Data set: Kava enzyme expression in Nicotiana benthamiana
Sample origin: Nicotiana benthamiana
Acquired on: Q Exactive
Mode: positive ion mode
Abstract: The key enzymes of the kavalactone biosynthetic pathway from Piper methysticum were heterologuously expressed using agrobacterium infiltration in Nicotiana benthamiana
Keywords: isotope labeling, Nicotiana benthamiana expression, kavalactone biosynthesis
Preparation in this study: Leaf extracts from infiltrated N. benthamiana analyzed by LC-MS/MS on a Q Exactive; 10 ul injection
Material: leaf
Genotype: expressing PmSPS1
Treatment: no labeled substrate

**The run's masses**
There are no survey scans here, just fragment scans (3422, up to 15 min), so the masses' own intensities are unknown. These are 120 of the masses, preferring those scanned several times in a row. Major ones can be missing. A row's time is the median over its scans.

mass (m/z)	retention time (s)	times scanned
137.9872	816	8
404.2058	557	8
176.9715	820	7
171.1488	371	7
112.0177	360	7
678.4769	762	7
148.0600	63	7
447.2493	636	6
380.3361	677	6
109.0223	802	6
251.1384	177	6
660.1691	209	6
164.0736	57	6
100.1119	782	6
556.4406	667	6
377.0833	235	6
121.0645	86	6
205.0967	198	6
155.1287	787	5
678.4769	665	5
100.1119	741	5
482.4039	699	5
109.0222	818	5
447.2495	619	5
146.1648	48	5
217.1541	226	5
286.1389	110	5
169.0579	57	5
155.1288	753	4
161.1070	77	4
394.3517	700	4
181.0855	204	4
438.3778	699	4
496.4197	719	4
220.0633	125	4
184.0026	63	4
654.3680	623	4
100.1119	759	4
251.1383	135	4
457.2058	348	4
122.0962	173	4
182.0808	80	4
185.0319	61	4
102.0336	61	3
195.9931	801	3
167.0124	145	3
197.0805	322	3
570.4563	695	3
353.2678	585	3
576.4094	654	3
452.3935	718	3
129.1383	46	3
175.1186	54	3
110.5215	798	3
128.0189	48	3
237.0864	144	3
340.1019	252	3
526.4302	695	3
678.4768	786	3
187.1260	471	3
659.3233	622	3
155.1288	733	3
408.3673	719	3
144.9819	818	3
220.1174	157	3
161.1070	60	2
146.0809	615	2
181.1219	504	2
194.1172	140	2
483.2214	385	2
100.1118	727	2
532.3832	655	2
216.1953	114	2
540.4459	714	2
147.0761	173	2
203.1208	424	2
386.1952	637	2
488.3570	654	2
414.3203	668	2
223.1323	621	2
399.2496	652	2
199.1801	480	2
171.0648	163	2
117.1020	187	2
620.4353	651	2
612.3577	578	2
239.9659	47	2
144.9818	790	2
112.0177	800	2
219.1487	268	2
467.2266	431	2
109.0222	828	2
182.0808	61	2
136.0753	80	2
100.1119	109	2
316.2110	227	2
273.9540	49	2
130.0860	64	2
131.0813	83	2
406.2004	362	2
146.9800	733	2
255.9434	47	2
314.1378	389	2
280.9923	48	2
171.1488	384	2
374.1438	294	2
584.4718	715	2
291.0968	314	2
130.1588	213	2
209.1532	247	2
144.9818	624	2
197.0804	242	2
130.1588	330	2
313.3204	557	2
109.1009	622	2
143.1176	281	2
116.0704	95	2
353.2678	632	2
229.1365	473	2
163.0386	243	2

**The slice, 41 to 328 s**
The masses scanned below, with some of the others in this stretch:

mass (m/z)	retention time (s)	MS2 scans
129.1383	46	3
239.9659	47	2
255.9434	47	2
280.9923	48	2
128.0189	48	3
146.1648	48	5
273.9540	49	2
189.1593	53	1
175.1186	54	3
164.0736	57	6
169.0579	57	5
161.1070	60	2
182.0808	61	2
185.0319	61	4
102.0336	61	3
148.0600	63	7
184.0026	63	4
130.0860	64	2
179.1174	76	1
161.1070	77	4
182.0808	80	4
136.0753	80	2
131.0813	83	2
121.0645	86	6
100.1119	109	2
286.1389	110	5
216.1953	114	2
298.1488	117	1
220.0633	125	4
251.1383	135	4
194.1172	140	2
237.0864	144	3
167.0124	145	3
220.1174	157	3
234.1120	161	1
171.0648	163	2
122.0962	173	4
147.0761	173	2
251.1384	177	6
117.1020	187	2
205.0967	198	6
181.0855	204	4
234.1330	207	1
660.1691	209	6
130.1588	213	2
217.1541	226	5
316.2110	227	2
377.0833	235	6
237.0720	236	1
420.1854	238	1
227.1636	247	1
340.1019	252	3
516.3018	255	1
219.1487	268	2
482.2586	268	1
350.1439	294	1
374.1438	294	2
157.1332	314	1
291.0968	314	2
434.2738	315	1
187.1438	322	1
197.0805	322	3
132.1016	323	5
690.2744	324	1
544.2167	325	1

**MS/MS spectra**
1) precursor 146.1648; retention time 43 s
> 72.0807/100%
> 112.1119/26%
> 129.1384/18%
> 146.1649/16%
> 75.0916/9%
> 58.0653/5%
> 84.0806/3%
Neutral formula C7H19N3 ([M+H]+); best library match spermidine, SMILES NCCCCNCCCN.
Peak formulas, by exact mass: 146.1649 precursor | 129.1384 C7H17N2+ | 75.0916 C3H11N2+ | 72.0807 C4H10N+ from *CCCCN | 58.0653 C3H8N+

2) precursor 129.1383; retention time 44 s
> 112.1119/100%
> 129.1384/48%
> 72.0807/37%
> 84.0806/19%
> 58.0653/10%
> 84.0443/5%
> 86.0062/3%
Comes out with scan 1, and together they fit one molecule, C7H19N3, as [M+H]+ there and [M+H-NH3]+ here. The ion is then C7H17N2+.
Peak formulas, by exact mass: 129.1384 precursor | 112.1119 C7H14N+ | 84.0806 C5H10N+ | 72.0807 C4H10N+ | 58.0653 C3H8N+

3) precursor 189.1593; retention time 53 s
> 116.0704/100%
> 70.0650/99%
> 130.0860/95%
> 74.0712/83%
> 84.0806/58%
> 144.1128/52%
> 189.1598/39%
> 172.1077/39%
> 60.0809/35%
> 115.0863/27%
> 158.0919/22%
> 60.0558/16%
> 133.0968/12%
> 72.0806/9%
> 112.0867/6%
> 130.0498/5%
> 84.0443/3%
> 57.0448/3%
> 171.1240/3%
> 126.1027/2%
Ion formula C9H21N2O2+; adduct and structure open. (p = 1.00).
Peak formulas, by exact mass: 189.1598 precursor | 133.0968 C5H13N2O2+ | 130.0860 C6H12NO2+ | 116.0704 C5H10NO2+ | 115.0863 C5H11N2O+ | 84.0806 C5H10N+ | 72.0806 C4H10N+ | 70.0650 C4H8N+ | 60.0809 C3H10N+

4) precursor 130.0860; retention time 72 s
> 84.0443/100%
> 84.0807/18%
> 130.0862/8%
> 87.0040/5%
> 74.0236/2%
Ion formula C6H12NO2+; adduct and structure open. (p = 1.00).
Peak formulas, by exact mass: 130.0862 precursor | 84.0807 C5H10N+ | 84.0443 C4H6NO+

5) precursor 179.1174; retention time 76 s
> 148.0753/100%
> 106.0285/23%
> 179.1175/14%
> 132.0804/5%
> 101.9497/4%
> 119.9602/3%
Ion formula C10H15N2O+; adduct and structure open. (p = 1.00).
Peak formulas, by exact mass: 179.1175 precursor | 148.0753 C9H10NO+ | 132.0804 C9H10N+ | 106.0285 C6H4NO+

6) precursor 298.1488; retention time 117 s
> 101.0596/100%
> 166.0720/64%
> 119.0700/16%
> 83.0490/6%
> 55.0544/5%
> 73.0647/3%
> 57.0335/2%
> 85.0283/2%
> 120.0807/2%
Likely formula C11H20O8 ([M+NH4]+, ion C11H24NO8+). (p = 0.94).
Peak formulas, by exact mass: 119.0700 C5H11O3+ | 101.0596 C5H9O2+ | 83.0490 C5H7O+ | 55.0544 C4H7+

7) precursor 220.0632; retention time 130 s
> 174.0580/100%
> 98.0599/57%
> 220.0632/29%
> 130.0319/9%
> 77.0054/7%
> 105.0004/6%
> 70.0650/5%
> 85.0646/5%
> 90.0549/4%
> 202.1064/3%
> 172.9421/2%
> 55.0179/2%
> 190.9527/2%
Likely formula C8H13NO4S ([M+H]+, ion C8H14NO4S+). (p = 1.00).
Peak formulas, by exact mass: 220.0632 precursor | 174.0580 C7H12NO2S+ | 130.0319 C5H8NOS+ | 105.0004 C3H5O2S+ | 98.0599 C5H8NO+ | 85.0646 C5H9O+ | 77.0054 C2H5OS+ | 70.0650 C4H8N+

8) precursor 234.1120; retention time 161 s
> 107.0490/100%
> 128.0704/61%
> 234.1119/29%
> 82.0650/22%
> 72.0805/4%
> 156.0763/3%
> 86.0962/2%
Ion formula C13H16NO3+; adduct and structure open. (p = 1.00).
Peak formulas, by exact mass: 234.1119 precursor | 128.0704 C6H10NO2+ | 107.0490 C7H7O+ | 82.0650 C5H8N+ | 72.0805 C4H10N+

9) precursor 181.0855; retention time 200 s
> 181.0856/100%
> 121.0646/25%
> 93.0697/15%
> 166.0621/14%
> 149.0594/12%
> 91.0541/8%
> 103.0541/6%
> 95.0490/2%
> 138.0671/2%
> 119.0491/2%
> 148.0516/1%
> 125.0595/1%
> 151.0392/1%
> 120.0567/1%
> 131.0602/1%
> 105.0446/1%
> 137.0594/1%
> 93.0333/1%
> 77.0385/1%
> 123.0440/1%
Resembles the [M+H]+ spectrum of 2,5-Dimethylresorcinol (Cc1cc(O)c(C)c(O)c1, m/z 139.0754); the precursor differs by +C2H2O. (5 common, 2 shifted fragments) So [M+H]+ of C10H12O3. The link is tentative.
Peak formulas, by exact mass: 181.0856 precursor | 166.0621 C9H10O3+• | 137.0594 C8H9O2+ | 121.0646 C8H9O+ | 119.0491 C8H7O+ | 95.0490 C6H7O+ | 93.0697 C7H9+ | 91.0541 C7H7+ | 77.0385 C6H5+

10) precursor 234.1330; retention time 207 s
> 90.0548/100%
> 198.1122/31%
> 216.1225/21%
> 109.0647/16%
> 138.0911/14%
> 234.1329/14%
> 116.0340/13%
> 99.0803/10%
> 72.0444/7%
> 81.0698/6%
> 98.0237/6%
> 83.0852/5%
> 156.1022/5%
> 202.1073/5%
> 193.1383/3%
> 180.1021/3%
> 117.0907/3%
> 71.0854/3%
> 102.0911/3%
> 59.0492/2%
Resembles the [M+H]+ spectrum of pantothenic acid (CC(C)(CO)C(O)C(=O)NCCC(=O)O, m/z 220.1179); the precursor differs by +CH2. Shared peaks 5, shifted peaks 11. So [M+H]+ of C10H19NO5. Treat the relationship as a lead only.
Peak formulas, by exact mass: 234.1329 precursor | 216.1225 C10H18NO4+ | 202.1073 C9H16NO4+ | 198.1122 C10H16NO3+ | 156.1022 C8H14NO2+ | 138.0911 C8H12NO+ | 117.0907 C6H13O2+ | 116.0340 C4H6NO3+ | 109.0647 C7H9O+ | 99.0803 C6H11O+ | 98.0237 C4H4NO2+ | 90.0548 C3H8NO2+ | 83.0852 C6H11+ | 81.0698 C6H9+ | 72.0444 C3H6NO+ | 71.0854 C5H11+ | 59.0492 C3H7O+

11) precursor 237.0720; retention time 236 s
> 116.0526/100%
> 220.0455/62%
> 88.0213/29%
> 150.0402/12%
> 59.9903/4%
Likely formula C8H16N2O2S2 ([M+H]+, ion C8H17N2O2S2+). (p = 0.94).
Peak formulas, by exact mass: 220.0455 C8H14NO2S2+ | 150.0402 C5H12NS2+ | 116.0526 C5H10NS+ | 88.0213 C3H6NS+

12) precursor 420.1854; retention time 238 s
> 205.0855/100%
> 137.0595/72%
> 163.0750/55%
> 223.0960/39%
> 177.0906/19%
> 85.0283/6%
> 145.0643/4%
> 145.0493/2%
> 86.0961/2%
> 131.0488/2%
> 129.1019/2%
Level 3: related to the [M+NH4]+ ion of Benzenepentanoic acid, beta-(hexopyranosyloxy)-, O=C(O)CC(CCc1ccccc1)OC1OC(CO)C(O)C(O)C1O, with +CH2O2 (+46.0055 Da). (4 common, 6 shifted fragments) Ion C18H30NO10+, neutral C18H26O10. Treat the relationship as a lead only.
Peak formulas, by exact mass: 223.0960 C12H15O4+ | 205.0855 C12H13O3+ | 177.0906 C11H13O2+ | 163.0750 C10H11O2+ | 145.0493 C6H9O4+ | 137.0595 C8H9O2+ | 85.0283 C4H5O2+

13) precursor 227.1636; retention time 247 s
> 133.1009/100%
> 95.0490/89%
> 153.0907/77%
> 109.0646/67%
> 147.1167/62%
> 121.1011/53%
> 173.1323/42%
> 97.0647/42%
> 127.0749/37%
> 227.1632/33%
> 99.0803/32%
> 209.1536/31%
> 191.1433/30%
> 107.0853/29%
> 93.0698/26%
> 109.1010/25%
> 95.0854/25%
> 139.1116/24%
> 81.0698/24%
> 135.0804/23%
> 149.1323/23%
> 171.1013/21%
Likely formula C13H22O3 ([M+H]+, ion C13H23O3+). (p = 0.92).
Peak formulas, by exact mass: 227.1632 precursor | 209.1536 C13H21O2+ | 191.1433 C13H19O+ | 173.1323 C13H17+ | 171.1013 C9H15O3+ | 153.0907 C9H13O2+ | 149.1323 C11H17+ | 147.1167 C11H15+ | 139.1116 C9H15O+ | 133.1009 C10H13+ | 127.0749 C7H11O2+ | 121.1011 C9H13+ | 109.1010 C8H13+ | 109.0646 C7H9O+ | 107.0853 C8H11+ | 99.0803 C6H11O+ | 97.0647 C6H9O+ | 95.0854 C7H11+ | 95.0490 C6H7O+ | 93.0698 C7H9+ | 81.0698 C6H9+

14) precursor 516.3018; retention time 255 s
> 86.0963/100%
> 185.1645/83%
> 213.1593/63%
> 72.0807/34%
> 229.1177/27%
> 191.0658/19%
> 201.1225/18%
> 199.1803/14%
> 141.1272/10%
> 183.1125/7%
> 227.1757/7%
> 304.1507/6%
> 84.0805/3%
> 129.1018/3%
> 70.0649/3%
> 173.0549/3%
Likely formula C23H41N5O8 ([M+H]+, ion C23H42N5O8+). (p = 1.00).
Peak formulas, by exact mass: 304.1507 C12H22N3O6+ | 229.1177 C10H17N2O4+ | 227.1757 C12H23N2O2+ | 213.1593 C11H21N2O2+ | 201.1225 C9H17N2O3+ | 199.1803 C11H23N2O+ | 191.0658 C6H11N2O5+ | 185.1645 C10H21N2O+ | 183.1125 C9H15N2O2+ | 141.1272 C9H17O+ | 86.0963 C5H12N+ | 72.0807 C4H10N+

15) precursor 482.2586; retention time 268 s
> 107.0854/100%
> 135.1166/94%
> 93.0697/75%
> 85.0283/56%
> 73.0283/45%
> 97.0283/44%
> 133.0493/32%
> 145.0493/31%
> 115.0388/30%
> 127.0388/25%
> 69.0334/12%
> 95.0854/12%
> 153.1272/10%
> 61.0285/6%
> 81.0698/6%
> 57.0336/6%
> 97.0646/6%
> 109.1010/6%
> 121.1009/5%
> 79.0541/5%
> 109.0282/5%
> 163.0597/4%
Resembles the [M+NH4]+ spectrum of [(1S,5R)-6,6-Dimethylbicyclo[3.1.1]hept-2-en-2-yl]methyl 6-O-alpha-L-arabinopyranosyl-beta-D-glucopyranoside (CC1(C)C2CC=C(COC3OC(COC4OCC(O)C(O)C4O)C(O)C(O)C3O)C1C2, m/z 464.2490); the precursor differs by +H2O. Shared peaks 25, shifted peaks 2. That gives C21H40NO11+. The link is tentative.
Peak formulas, by exact mass: 163.0597 C6H11O5+ | 153.1272 C10H17O+ | 145.0493 C6H9O4+ | 135.1166 C10H15+ | 133.0493 C5H9O4+ | 127.0388 C6H7O3+ | 115.0388 C5H7O3+ | 109.0282 C6H5O2+ | 107.0854 C8H11+ | 97.0646 C6H9O+ | 97.0283 C5H5O2+ | 93.0697 C7H9+ | 85.0283 C4H5O2+ | 79.0541 C6H7+ | 73.0283 C3H5O2+ | 69.0334 C4H5O+ | 61.0285 C2H5O2+ | 57.0336 C3H5O+

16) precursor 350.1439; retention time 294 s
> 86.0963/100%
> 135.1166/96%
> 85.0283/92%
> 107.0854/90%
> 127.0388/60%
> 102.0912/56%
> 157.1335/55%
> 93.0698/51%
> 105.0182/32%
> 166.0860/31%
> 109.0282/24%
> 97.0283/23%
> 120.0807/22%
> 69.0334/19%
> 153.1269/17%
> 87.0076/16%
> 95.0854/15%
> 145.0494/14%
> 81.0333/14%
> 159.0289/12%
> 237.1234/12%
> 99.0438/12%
Ion formula C14H24NO9+; adduct and structure open. (p = 0.97).
Peak formulas, by exact mass: 166.0860 C9H12NO2+ | 159.0289 C6H7O5+ | 153.1269 C10H17O+ | 145.0494 C6H9O4+ | 135.1166 C10H15+ | 127.0388 C6H7O3+ | 109.0282 C6H5O2+ | 107.0854 C8H11+ | 105.0182 C3H5O4+ | 99.0438 C5H7O2+ | 97.0283 C5H5O2+ | 95.0854 C7H11+ | 93.0698 C7H9+ | 87.0076 C3H3O3+ | 85.0283 C4H5O2+ | 81.0333 C5H5O+ | 69.0334 C4H5O+

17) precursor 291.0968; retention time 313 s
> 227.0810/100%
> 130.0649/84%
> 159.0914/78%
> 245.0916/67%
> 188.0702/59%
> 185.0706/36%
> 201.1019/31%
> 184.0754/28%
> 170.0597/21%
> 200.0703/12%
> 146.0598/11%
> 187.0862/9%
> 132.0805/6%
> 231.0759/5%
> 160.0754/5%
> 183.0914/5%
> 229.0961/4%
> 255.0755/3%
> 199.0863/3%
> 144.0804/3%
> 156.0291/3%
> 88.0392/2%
Tentatively Malonyltryptophan, O=C(O)CC(=O)NC(Cc1c[nH]c2ccccc12)C(=O)O (C14H14N2O5, [M+H]+). (p = 0.68).
Candidates for C14H14N2O5 [M+H]+, with the chance of each: Malonyltryptophan, O=C(O)CC(=O)NC(Cc1c[nH]c2ccccc12)C(=O)O (0.68) | not listed (0.32)
Peak formulas, by exact mass: 245.0916 C13H13N2O3+ | 231.0759 C12H11N2O3+ | 227.0810 C13H11N2O2+ | 201.1019 C12H13N2O+ | 200.0703 C12H10NO2+ | 188.0702 C11H10NO2+ | 187.0862 C11H11N2O+ | 185.0706 C11H9N2O+ | 184.0754 C12H10NO+ | 183.0914 C12H11N2+ | 170.0597 C11H8NO+ | 160.0754 C10H10NO+ | 159.0914 C10H11N2+ | 146.0598 C9H8NO+ | 132.0805 C9H10N+ | 130.0649 C9H8N+

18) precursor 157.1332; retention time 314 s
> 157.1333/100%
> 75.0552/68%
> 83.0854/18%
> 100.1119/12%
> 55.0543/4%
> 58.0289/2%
Tentatively 1-cyclohexyl-3-methylurea, CNC(=O)NC1CCCCC1 (C8H16N2O, [M+H]+). (p = 0.61).
Candidates for C8H16N2O [M+H]+, with the chance of each: 1-cyclohexyl-3-methylurea, CNC(=O)NC1CCCCC1 (0.61) | not listed (0.39)
Peak formulas, by exact mass: 157.1333 precursor | 100.1119 C6H14N+ | 83.0854 C6H11+ | 75.0552 C2H7N2O+ | 55.0543 C4H7+

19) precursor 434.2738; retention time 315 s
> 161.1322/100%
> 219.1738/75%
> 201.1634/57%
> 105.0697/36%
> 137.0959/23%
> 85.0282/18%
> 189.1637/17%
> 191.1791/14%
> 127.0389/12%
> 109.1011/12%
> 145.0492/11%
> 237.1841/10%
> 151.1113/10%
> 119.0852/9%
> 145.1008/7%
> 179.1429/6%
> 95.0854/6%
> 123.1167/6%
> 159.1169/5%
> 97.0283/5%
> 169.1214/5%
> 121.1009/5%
Likely formula C21H36O8 ([M+NH4]+, ion C21H40NO8+). (p = 0.99). Likely class: Prenol lipids.
Peak formulas, by exact mass: 237.1841 C15H25O2+ | 219.1738 C15H23O+ | 201.1634 C15H21+ | 191.1791 C14H23+ | 189.1637 C14H21+ | 179.1429 C12H19O+ | 169.1214 C10H17O2+ | 161.1322 C12H17+ | 159.1169 C12H15+ | 151.1113 C10H15O+ | 145.1008 C11H13+ | 145.0492 C6H9O4+ | 137.0959 C9H13O+ | 127.0389 C6H7O3+ | 123.1167 C9H15+ | 121.1009 C9H13+ | 119.0852 C9H11+ | 109.1011 C8H13+ | 105.0697 C8H9+ | 97.0283 C5H5O2+ | 95.0854 C7H11+ | 85.0282 C4H5O2+

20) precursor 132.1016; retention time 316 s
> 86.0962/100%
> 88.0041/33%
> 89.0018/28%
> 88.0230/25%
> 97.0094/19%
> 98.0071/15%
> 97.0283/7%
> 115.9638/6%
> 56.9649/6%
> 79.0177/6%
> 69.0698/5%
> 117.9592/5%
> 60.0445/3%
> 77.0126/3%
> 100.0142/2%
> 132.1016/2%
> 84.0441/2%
Likely formula C6H13NO2 ([M+H]+, ion C6H14NO2+). Much of the strong signal is not assigned to this ion.

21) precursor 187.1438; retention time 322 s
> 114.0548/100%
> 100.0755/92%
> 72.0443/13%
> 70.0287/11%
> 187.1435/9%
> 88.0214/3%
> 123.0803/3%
[M+H]+ of C9H18N2O2, probably N,N-diethylmorpholine-4-carboxamide, CCN(CC)C(=O)N1CCOCC1. (p = 0.77).
Candidates for C9H18N2O2 [M+H]+, with the chance of each: N,N-diethylmorpholine-4-carboxamide, CCN(CC)C(=O)N1CCOCC1 (0.77) | not listed (0.23)
Peak formulas, by exact mass: 187.1435 precursor | 114.0548 C5H8NO2+ from *C(=O)N1CCOCC1 | 100.0755 C5H10NO+ methylene-morpholinium | 72.0443 C3H6NO+ | 70.0287 C3H4NO+

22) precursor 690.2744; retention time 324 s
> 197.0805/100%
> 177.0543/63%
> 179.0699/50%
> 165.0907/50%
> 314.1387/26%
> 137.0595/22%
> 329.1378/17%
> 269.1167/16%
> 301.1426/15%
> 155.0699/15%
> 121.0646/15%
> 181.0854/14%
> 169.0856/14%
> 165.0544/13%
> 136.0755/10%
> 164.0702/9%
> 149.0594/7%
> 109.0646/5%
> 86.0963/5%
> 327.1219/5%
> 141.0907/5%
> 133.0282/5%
Best ion formula, uncertain: C34H44NO14+. (p = 0.59).
Peak formulas, by exact mass: 329.1378 C19H21O5+ | 327.1219 C19H19O5+ | 314.1387 C18H20NO4+ | 301.1426 C18H21O4+ | 269.1167 C17H17O3+ | 197.0805 C10H13O4+ | 181.0854 C10H13O3+ | 179.0699 C10H11O3+ | 177.0543 C10H9O3+ | 169.0856 C9H13O3+ | 165.0907 C10H13O2+ | 165.0544 C9H9O3+ | 164.0702 C9H10NO2+ | 155.0699 C8H11O3+ | 149.0594 C9H9O2+ | 141.0907 C8H13O2+ | 137.0595 C8H9O2+ | 136.0755 C8H10NO+ | 133.0282 C8H5O2+ | 121.0646 C8H9O+ | 109.0646 C7H9O+ | 86.0963 C5H12N+

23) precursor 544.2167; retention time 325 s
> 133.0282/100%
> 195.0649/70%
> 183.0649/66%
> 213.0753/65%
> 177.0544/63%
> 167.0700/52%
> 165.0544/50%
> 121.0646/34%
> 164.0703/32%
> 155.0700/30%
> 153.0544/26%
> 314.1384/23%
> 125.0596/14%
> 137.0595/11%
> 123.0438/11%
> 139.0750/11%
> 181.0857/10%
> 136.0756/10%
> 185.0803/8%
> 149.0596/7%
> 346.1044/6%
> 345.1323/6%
Best ion formula, uncertain: C28H34NO10+. (p = 0.74).
Peak formulas, by exact mass: 345.1323 C19H21O6+ | 314.1384 C18H20NO4+ | 213.0753 C10H13O5+ | 195.0649 C10H11O4+ | 185.0803 C9H13O4+ | 183.0649 C9H11O4+ | 181.0857 C10H13O3+ | 177.0544 C10H9O3+ | 167.0700 C9H11O3+ | 165.0544 C9H9O3+ | 164.0703 C9H10NO2+ | 155.0700 C8H11O3+ | 153.0544 C8H9O3+ | 149.0596 C9H9O2+ | 139.0750 C8H11O2+ | 137.0595 C8H9O2+ | 136.0756 C8H10NO+ | 133.0282 C8H5O2+ | 125.0596 C7H9O2+ | 123.0438 C7H7O2+ | 121.0646 C8H9O+

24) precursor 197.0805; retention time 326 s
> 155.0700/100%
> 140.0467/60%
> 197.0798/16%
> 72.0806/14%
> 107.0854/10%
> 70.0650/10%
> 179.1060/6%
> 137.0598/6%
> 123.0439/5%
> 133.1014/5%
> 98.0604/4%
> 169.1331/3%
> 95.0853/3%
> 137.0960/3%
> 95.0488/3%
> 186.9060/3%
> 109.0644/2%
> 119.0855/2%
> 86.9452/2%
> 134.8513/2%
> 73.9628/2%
[M+H]+ of C10H12O4; a weak lead is 3',5'-Dimethoxy-4'-hydroxyacetophenone, COc1cc(C(C)=O)cc(OC)c1O or something close to it. (p = 0.63).
Candidates for C10H12O4 [M+H]+, with the chance of each: 3',5'-Dimethoxy-4'-hydroxyacetophenone, COc1cc(C(C)=O)cc(OC)c1O (0.27) | 1-(3-hydroxy-4,5-dimethoxyphenyl)ethanone, COc1cc(C(C)=O)cc(O)c1OC (0.03) | not listed (0.70)
Peak formulas, by exact mass: 197.0798 precursor | 155.0700 C8H11O3+ | 140.0467 C7H8O3+• | 137.0598 C8H9O2+ | 123.0439 C7H7O2+ | 107.0854 C8H11+

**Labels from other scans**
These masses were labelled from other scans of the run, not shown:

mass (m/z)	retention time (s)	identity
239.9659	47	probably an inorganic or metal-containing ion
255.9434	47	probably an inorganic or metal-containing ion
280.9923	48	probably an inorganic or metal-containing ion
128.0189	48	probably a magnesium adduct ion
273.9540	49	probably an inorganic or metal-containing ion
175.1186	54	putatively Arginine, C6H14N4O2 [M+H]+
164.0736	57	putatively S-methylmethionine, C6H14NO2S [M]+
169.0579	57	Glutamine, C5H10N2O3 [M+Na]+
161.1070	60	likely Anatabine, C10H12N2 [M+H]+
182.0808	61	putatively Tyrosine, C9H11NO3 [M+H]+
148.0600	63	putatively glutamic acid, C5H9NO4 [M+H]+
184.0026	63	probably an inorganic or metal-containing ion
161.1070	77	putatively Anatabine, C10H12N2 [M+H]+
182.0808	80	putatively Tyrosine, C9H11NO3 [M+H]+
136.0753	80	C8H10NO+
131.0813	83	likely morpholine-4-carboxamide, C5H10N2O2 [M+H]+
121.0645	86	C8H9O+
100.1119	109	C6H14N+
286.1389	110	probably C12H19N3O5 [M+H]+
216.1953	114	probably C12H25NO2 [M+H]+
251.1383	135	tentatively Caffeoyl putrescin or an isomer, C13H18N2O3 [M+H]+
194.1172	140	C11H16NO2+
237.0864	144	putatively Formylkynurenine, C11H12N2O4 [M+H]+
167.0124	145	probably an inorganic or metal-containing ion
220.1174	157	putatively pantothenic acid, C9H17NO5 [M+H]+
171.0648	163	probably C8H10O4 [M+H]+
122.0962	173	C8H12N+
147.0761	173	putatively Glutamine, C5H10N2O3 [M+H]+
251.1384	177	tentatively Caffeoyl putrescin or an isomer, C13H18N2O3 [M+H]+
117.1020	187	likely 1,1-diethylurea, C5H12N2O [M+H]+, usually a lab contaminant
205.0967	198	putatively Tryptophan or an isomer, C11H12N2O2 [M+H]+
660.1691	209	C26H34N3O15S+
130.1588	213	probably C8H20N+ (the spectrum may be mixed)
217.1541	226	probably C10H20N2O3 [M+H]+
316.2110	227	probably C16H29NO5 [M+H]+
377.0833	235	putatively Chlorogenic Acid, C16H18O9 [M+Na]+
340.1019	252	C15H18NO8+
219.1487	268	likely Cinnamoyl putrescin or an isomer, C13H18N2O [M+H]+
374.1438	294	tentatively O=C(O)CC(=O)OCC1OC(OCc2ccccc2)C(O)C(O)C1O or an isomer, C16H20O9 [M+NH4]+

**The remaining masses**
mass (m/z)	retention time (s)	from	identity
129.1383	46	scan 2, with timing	probably [M+H-NH3]+ of the molecule that gives 146.1648 (putatively spermidine)
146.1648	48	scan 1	putatively spermidine, C7H19N3 [M+H]+
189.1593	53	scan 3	C9H21N2O2+
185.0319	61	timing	probably [M+K]+ of the molecule that gives 169.0579 (Glutamine)
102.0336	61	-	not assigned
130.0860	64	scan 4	C6H12NO2+
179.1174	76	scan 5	C10H15N2O+
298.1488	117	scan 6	probably C11H20O8 [M+NH4]+
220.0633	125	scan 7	probably C8H13NO4S [M+H]+
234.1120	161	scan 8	C13H16NO3+
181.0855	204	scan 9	probably C10H12O3 [M+H]+
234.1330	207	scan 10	probably C10H19NO5 [M+H]+
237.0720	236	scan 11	probably C8H16N2O2S2 [M+H]+
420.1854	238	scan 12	probably C18H26O10 [M+NH4]+
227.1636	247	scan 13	probably C13H22O3 [M+H]+
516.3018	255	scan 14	probably C23H41N5O8 [M+H]+
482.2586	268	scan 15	C21H40NO11+
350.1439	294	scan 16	C14H24NO9+
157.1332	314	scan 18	tentatively 1-cyclohexyl-3-methylurea, C8H16N2O [M+H]+, usually a lab contaminant
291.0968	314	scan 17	tentatively Malonyltryptophan, C14H14N2O5 [M+H]+
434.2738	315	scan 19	probably C21H36O8 [M+NH4]+
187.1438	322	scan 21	likely N,N-diethylmorpholine-4-carboxamide, C9H18N2O2 [M+H]+, usually a lab contaminant
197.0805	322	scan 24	tentatively 3',5'-Dimethoxy-4'-hydroxyacetophenone or an isomer, C10H12O4 [M+H]+
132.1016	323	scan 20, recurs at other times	probably C6H13NO2 [M+H]+ (the spectrum may be mixed) (perhaps background, or a peak's tail)
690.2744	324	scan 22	tentatively C34H44NO14+
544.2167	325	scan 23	tentatively C28H34NO10+

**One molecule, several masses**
- At 48 s, 2 masses probably come from one molecule, putatively spermidine (C7H19N3): 146.1648 [M+H]+ and 129.1383 [M+H-NH3]+.
- At 57 s, 2 masses probably come from one molecule, Glutamine (C5H10N2O3): 169.0579 [M+Na]+ and 185.0319 [M+K]+.